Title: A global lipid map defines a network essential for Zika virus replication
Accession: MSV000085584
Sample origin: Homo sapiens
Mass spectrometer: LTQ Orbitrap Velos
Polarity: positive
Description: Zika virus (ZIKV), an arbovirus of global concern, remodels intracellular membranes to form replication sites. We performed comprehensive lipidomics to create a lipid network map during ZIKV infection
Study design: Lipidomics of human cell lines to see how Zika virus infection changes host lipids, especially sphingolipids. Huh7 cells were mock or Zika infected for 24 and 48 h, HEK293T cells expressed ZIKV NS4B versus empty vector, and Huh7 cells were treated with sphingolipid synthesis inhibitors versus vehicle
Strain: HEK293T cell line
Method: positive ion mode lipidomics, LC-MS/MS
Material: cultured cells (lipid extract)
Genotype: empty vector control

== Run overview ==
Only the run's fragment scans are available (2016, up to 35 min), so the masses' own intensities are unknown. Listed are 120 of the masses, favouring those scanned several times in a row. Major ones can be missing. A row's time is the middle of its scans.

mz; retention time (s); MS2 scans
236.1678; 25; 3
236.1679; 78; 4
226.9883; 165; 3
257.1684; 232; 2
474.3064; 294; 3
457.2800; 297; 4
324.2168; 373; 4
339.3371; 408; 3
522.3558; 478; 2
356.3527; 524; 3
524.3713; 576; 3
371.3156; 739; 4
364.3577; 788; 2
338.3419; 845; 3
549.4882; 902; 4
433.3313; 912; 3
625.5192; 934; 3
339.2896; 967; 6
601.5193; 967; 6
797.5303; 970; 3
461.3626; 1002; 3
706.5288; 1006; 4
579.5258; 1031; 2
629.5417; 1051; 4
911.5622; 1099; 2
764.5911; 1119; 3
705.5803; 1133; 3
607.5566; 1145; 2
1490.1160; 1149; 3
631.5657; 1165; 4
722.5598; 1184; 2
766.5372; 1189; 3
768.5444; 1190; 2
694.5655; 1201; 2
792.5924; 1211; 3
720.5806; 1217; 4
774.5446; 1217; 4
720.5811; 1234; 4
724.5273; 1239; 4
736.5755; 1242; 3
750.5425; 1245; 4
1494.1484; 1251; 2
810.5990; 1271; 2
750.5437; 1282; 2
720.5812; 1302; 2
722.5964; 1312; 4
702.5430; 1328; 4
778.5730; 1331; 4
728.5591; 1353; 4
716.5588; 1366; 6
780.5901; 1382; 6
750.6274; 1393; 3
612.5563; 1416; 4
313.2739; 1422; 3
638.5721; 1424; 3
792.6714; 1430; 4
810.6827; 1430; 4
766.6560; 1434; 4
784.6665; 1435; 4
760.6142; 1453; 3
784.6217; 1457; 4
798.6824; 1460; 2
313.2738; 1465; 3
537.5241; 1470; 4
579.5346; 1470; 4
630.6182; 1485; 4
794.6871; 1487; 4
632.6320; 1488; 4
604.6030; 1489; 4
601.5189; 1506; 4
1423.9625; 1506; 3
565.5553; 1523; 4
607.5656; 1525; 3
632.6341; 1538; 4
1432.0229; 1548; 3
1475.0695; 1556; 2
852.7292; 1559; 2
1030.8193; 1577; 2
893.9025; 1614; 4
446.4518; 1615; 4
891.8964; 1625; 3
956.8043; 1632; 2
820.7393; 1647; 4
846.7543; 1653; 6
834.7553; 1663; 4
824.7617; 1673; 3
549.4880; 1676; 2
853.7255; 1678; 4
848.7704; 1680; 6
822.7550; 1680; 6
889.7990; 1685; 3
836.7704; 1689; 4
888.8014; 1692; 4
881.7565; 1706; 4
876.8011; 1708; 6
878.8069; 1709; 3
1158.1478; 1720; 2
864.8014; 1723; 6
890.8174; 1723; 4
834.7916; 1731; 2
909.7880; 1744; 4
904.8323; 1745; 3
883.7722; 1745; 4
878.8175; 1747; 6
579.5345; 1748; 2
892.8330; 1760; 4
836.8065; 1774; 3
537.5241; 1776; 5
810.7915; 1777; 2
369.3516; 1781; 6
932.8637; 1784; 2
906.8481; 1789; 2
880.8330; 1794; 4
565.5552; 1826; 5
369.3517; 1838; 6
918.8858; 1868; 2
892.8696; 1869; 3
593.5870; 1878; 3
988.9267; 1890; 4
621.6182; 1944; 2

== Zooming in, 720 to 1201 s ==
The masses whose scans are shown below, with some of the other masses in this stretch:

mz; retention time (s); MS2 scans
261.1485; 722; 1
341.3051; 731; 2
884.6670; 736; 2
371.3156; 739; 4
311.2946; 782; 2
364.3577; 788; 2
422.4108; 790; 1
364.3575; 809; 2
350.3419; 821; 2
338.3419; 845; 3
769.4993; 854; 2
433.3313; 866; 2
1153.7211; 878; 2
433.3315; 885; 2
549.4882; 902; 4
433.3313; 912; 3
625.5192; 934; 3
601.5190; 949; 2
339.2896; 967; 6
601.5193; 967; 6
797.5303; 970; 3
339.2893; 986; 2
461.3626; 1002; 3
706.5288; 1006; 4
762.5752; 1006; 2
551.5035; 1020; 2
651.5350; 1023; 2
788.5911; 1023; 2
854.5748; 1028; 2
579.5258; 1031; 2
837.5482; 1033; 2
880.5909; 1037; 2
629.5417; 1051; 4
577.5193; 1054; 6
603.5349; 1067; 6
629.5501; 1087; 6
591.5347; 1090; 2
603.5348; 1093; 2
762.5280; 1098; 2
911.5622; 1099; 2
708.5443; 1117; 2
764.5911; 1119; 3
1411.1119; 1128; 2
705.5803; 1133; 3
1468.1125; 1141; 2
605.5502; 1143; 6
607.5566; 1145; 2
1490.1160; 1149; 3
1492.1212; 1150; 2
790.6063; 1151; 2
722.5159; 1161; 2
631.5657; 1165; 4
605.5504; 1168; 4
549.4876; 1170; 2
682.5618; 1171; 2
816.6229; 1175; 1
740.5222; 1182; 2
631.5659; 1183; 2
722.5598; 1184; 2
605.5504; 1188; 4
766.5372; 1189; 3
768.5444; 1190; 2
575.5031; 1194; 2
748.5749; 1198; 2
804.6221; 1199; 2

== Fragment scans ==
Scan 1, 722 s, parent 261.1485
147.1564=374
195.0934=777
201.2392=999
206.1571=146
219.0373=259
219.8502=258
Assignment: Best ion formula, uncertain: C16H21O3+. This ion alone may not settle the call. Some main peaks are unassigned, so the spectrum may be mixed.

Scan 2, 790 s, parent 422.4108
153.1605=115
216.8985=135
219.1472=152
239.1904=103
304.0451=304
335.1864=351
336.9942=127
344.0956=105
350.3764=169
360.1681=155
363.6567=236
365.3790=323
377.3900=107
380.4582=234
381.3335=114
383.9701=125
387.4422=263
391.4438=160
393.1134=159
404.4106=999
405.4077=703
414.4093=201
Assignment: Losses from the precursor: CH3NO to 377.3900. No formula scored well. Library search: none.

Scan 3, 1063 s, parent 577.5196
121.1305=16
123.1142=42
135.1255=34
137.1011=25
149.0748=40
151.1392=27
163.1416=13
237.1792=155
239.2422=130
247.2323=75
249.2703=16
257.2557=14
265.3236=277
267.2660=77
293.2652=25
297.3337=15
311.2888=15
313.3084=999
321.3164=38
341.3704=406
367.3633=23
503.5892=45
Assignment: Composition C37H69O4+; not identified further. This scan alone may not settle the call.

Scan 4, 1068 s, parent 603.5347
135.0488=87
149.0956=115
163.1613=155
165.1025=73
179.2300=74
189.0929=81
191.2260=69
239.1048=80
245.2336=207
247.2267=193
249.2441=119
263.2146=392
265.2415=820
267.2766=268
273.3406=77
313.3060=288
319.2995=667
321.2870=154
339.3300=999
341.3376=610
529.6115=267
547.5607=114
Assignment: Best ion formula, uncertain: C39H71O4+. Some main peaks are unassigned, so the spectrum may be mixed.

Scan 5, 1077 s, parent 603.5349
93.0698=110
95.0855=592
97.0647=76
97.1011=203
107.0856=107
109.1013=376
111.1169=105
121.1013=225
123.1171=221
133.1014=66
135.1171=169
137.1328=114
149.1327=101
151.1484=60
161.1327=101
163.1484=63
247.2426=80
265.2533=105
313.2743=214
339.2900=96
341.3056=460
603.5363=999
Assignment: C39H71O4+; most likely C39H72O5 as [M+H-H2O]+. No structure assigned.
Peak formulas, by exact mass:
  93.0698: C7H9+
  95.0855: C7H11+
  97.0647: C6H9O+
  97.1011: C7H13+
  107.0856: C8H11+
  109.1013: C8H13+
  111.1169: C8H15+
  121.1013: C9H13+
  123.1171: C9H15+
  133.1014: C10H13+
  135.1171: C10H15+
  137.1328: C10H17+
  149.1327: C11H17+
  151.1484: C11H19+
  161.1327: C12H17+
  163.1484: C12H19+
  247.2426: C18H31+
  265.2533: C18H33O+
  313.2743: C19H37O3+
  339.2900: C21H39O3+
  341.3056: C21H41O3+
  603.5363: precursor

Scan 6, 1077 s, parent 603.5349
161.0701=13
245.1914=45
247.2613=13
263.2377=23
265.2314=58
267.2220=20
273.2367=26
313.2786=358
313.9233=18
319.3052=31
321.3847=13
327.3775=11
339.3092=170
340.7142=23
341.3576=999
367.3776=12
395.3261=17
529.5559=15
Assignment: Composition C39H71O4+; not identified further. This scan alone may not settle the call. Some main peaks are unassigned, so the spectrum may be mixed.

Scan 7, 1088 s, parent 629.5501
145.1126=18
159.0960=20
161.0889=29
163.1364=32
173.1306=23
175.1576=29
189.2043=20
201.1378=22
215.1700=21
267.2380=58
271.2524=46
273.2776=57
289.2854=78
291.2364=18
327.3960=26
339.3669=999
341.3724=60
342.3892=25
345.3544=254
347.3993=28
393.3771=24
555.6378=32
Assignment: Composition C41H73O4+; not identified further. This scan alone may not settle the call. Some main peaks are unassigned, so the spectrum may be mixed.

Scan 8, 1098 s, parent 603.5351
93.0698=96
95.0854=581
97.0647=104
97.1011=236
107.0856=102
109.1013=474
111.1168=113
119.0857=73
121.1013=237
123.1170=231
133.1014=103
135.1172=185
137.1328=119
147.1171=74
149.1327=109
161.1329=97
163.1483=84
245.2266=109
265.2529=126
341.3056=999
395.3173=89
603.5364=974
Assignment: Best ion formula, uncertain: C39H71O4+.
Peak formulas, by exact mass:
  93.0698: C7H9+
  95.0854: C7H11+
  97.0647: C6H9O+
  97.1011: C7H13+
  107.0856: C8H11+
  109.1013: C8H13+
  111.1168: C8H15+
  119.0857: C9H11+
  121.1013: C9H13+
  123.1170: C9H15+
  133.1014: C10H13+
  135.1172: C10H15+
  137.1328: C10H17+
  147.1171: C11H15+
  149.1327: C11H17+
  161.1329: C12H17+
  163.1483: C12H19+
  245.2266: C18H29+
  265.2529: C18H33O+
  341.3056: C21H41O3+
  395.3173: C24H43O4+
  603.5364: precursor

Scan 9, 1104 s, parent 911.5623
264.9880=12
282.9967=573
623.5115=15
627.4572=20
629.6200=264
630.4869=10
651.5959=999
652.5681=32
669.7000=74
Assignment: C47H85NaO13P+; most likely C47H85O13P as [M+Na]+. No structure assigned. This scan alone may not settle the call.
Peak formulas, by exact mass:
  629.6200: C41H82NaO2+

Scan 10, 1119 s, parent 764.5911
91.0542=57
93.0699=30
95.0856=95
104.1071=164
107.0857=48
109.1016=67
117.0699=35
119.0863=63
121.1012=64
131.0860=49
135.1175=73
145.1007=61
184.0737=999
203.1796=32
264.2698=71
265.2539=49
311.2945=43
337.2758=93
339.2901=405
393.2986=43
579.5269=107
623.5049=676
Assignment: By mass alone: 135.1175 C10H15+, 121.1012 C9H13+, 119.0863 C9H11+, 109.1016 C8H13+, 104.1071 C5H14NO+, 95.0856 C7H11+, 91.0542 C7H7+. Possible markers: 104.1071 (choline). No formula scored well. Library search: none.

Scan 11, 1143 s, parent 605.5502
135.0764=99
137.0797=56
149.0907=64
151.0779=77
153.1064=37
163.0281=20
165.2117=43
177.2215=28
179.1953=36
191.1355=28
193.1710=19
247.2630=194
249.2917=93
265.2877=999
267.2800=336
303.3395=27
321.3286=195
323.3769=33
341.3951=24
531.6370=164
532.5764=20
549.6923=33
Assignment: Composition C39H73O4+; not identified further. This scan alone may not settle the call.

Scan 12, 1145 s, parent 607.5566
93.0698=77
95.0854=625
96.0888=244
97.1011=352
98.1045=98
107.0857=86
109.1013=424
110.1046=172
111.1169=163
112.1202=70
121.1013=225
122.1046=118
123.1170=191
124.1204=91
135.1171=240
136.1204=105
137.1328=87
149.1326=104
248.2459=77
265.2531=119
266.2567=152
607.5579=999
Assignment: Best ion formula, uncertain: C39H73O4+.

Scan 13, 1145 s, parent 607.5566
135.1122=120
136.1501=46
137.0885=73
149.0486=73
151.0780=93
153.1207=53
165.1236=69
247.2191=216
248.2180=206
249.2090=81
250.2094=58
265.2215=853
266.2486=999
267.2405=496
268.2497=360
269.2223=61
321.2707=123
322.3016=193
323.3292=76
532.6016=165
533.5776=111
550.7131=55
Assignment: Best ion formula, uncertain: C39H73O4+. What was isolated is the M+2 isotope of that ion.

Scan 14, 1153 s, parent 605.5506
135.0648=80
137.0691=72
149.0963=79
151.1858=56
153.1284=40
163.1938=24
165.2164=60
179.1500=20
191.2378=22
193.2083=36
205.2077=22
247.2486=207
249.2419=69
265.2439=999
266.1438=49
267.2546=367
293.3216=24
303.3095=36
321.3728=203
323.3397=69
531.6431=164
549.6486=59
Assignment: Best ion formula, uncertain: C39H73O4+. Some main peaks are unassigned, so the spectrum may be mixed.

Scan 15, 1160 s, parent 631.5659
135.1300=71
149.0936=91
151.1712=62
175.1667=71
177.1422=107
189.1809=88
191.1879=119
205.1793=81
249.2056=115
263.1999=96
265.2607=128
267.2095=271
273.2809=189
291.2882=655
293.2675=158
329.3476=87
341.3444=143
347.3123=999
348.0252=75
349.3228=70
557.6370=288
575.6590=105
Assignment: Composition C41H75O4+; not identified further. This scan alone may not settle the call.

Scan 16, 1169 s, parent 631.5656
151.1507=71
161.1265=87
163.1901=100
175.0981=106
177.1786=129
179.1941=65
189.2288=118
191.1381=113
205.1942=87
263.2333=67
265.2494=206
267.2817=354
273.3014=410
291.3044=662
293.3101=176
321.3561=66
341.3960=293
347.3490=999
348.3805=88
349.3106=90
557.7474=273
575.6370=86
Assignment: Composition C41H75O4+; not identified further. This scan alone may not settle the call. Some main peaks are unassigned, so the spectrum may be mixed.

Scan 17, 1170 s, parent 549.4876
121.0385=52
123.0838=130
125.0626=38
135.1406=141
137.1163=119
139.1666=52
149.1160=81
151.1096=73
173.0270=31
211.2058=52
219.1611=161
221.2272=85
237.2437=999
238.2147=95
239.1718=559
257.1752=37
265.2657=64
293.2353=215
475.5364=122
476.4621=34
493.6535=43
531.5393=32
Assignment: Composition C35H65O4+; not identified further. This scan alone may not settle the call. Some main peaks are unassigned, so the spectrum may be mixed.

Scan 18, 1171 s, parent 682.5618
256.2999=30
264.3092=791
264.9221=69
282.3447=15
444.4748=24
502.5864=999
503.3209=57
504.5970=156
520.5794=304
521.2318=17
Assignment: Composition C40H76NO7+; not identified further. This scan alone may not settle the call. Some main peaks are unassigned, so the spectrum may be mixed.

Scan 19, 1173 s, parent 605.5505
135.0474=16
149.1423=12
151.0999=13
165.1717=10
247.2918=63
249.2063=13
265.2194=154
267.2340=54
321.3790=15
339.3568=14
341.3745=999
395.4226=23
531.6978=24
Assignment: Composition C39H73O4+; not identified further. This scan alone may not settle the call.

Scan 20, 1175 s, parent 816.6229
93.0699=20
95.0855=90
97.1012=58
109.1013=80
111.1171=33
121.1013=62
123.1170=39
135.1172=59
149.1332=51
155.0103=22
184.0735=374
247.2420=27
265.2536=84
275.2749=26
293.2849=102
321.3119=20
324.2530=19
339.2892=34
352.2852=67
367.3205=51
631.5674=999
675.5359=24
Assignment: By mass alone: 149.1332 C11H17+, 135.1172 C10H15+, 121.1013 C9H13+, 109.1013 C8H13+, 97.1012 C7H13+, 95.0855 C7H11+. No formula scored well. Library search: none.

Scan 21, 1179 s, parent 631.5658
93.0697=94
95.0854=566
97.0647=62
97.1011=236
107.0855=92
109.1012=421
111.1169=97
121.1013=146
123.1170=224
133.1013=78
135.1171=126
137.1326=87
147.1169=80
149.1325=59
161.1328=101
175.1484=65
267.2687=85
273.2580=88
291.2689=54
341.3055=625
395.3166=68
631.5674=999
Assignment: C41H75O4+; most likely C41H76O5 as [M+H-H2O]+. No structure assigned.
Peak formulas, by exact mass:
  93.0697: C7H9+
  95.0854: C7H11+
  97.0647: C6H9O+
  97.1011: C7H13+
  107.0855: C8H11+
  109.1012: C8H13+
  111.1169: C8H15+
  121.1013: C9H13+
  123.1170: C9H15+
  133.1013: C10H13+
  135.1171: C10H15+
  137.1326: C10H17+
  147.1169: C11H15+
  149.1325: C11H17+
  161.1328: C12H17+
  175.1484: C13H19+
  267.2687: C18H35O+
  273.2580: C20H33+
  291.2689: C20H35O+
  341.3055: C21H41O3+
  395.3166: C24H43O4+
  631.5674: precursor

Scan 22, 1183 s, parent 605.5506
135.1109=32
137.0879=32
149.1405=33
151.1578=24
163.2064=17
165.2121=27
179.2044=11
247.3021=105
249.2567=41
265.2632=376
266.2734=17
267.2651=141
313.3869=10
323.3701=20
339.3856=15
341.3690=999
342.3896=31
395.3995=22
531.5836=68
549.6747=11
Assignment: Composition C39H73O4+; not identified further. This scan alone may not settle the call. Some main peaks are unassigned, so the spectrum may be mixed.

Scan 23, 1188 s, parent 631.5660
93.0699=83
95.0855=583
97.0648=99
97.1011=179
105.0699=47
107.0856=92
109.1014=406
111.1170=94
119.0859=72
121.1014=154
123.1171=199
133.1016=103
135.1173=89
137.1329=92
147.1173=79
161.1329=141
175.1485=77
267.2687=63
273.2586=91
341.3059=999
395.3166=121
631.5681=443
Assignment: C41H75O4+; most likely C41H76O5 as [M+H-H2O]+. No structure assigned. Class: Glycerolipids.
Peak formulas, by exact mass:
  93.0699: C7H9+
  95.0855: C7H11+
  97.0648: C6H9O+
  97.1011: C7H13+
  105.0699: C8H9+
  107.0856: C8H11+
  109.1014: C8H13+
  111.1170: C8H15+
  119.0859: C9H11+
  121.1014: C9H13+
  123.1171: C9H15+
  133.1016: C10H13+
  135.1173: C10H15+
  137.1329: C10H17+
  147.1173: C11H15+
  161.1329: C12H17+
  175.1485: C13H19+
  267.2687: C18H35O+
  273.2586: C20H33+
  341.3059: C21H41O3+
  395.3166: C24H43O4+
  631.5681: precursor

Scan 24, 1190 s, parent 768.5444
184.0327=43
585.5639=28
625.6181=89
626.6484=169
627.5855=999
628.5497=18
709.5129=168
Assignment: Composition C43H77NO8P+; not identified further. What was isolated is the M+2 isotope of that ion.

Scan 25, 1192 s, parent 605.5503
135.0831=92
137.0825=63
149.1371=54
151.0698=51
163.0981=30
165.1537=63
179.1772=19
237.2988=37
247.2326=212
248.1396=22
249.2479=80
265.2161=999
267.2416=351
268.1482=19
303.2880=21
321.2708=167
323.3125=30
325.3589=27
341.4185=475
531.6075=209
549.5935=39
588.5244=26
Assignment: Best ion formula, uncertain: C39H73O4+.

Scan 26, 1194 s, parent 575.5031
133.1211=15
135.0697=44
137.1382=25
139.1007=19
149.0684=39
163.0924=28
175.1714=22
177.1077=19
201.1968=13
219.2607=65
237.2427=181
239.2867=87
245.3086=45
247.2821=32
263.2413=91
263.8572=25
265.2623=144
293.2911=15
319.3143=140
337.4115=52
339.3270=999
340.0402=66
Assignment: Best ion formula, uncertain: C37H67O4+.
Peak formulas, by exact mass:
  339.3270: C22H43O2+

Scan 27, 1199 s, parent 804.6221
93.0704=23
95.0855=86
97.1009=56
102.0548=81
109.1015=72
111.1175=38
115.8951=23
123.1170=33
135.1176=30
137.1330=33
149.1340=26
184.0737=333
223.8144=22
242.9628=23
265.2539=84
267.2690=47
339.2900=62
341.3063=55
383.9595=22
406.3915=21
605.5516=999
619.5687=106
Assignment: By mass alone: 109.1015 C8H13+, 102.0548 C4H8NO2+, 97.1009 C7H13+, 95.0855 C7H11+. No formula scored well. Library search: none.

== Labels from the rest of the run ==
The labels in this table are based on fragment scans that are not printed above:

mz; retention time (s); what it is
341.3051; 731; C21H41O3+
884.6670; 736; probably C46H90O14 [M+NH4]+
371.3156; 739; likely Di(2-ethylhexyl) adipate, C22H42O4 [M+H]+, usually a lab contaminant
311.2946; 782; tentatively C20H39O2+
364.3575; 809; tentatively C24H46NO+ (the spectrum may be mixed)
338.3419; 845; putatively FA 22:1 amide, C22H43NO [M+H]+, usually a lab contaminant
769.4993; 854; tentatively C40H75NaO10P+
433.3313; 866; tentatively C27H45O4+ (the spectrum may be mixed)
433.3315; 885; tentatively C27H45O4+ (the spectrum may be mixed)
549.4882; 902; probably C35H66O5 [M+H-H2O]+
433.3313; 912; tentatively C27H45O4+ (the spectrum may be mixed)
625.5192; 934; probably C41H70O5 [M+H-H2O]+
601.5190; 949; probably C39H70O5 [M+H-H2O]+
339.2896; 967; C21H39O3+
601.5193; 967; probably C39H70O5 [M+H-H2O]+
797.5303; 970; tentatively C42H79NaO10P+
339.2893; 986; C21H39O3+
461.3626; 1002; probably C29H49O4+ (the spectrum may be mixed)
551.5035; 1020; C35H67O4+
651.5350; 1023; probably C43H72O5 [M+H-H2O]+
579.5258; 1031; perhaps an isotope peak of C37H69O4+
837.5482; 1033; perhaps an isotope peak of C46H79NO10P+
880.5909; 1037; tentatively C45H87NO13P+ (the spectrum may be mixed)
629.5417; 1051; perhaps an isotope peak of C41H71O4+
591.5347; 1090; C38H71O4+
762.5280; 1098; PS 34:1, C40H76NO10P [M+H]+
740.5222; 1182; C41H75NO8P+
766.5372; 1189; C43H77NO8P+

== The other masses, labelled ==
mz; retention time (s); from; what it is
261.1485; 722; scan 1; tentatively C16H21O3+ (the spectrum may be mixed)
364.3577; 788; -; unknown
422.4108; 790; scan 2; unknown
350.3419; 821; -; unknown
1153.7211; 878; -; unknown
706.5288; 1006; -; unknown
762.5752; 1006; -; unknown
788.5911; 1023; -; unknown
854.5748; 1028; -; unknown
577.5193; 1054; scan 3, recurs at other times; probably C37H69O4+ (perhaps background, or a peak's tail)
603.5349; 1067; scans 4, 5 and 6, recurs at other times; probably C39H72O5 [M+H-H2O]+ (perhaps background, or a peak's tail)
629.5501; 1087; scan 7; probably C41H73O4+ (the spectrum may be mixed)
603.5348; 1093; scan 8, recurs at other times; tentatively C39H71O4+ (perhaps background, or a peak's tail)
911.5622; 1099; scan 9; probably C47H85O13P [M+Na]+
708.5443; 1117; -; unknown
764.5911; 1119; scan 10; unknown
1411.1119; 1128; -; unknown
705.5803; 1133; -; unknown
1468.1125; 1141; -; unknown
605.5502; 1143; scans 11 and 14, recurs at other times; probably C39H73O4+ (perhaps background, or a peak's tail)
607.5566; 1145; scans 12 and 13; perhaps an isotope peak of C39H73O4+
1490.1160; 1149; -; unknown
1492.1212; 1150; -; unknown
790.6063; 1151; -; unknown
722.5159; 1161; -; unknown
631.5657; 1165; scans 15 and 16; probably C41H75O4+
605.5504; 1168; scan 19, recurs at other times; probably C39H73O4+ (perhaps background, or a peak's tail)
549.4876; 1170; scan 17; probably C35H65O4+ (the spectrum may be mixed)
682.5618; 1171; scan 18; probably C40H76NO7+ (the spectrum may be mixed)
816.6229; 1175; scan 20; unknown
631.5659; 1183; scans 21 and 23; probably C41H76O5 [M+H-H2O]+
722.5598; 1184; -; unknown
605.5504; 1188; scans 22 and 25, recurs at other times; probably C39H73O4+ (the spectrum may be mixed) (perhaps background, or a peak's tail)
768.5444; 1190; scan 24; perhaps an isotope peak of C43H77NO8P+
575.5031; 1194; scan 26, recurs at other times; tentatively C37H67O4+ (perhaps background, or a peak's tail)
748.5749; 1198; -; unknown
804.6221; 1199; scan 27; unknown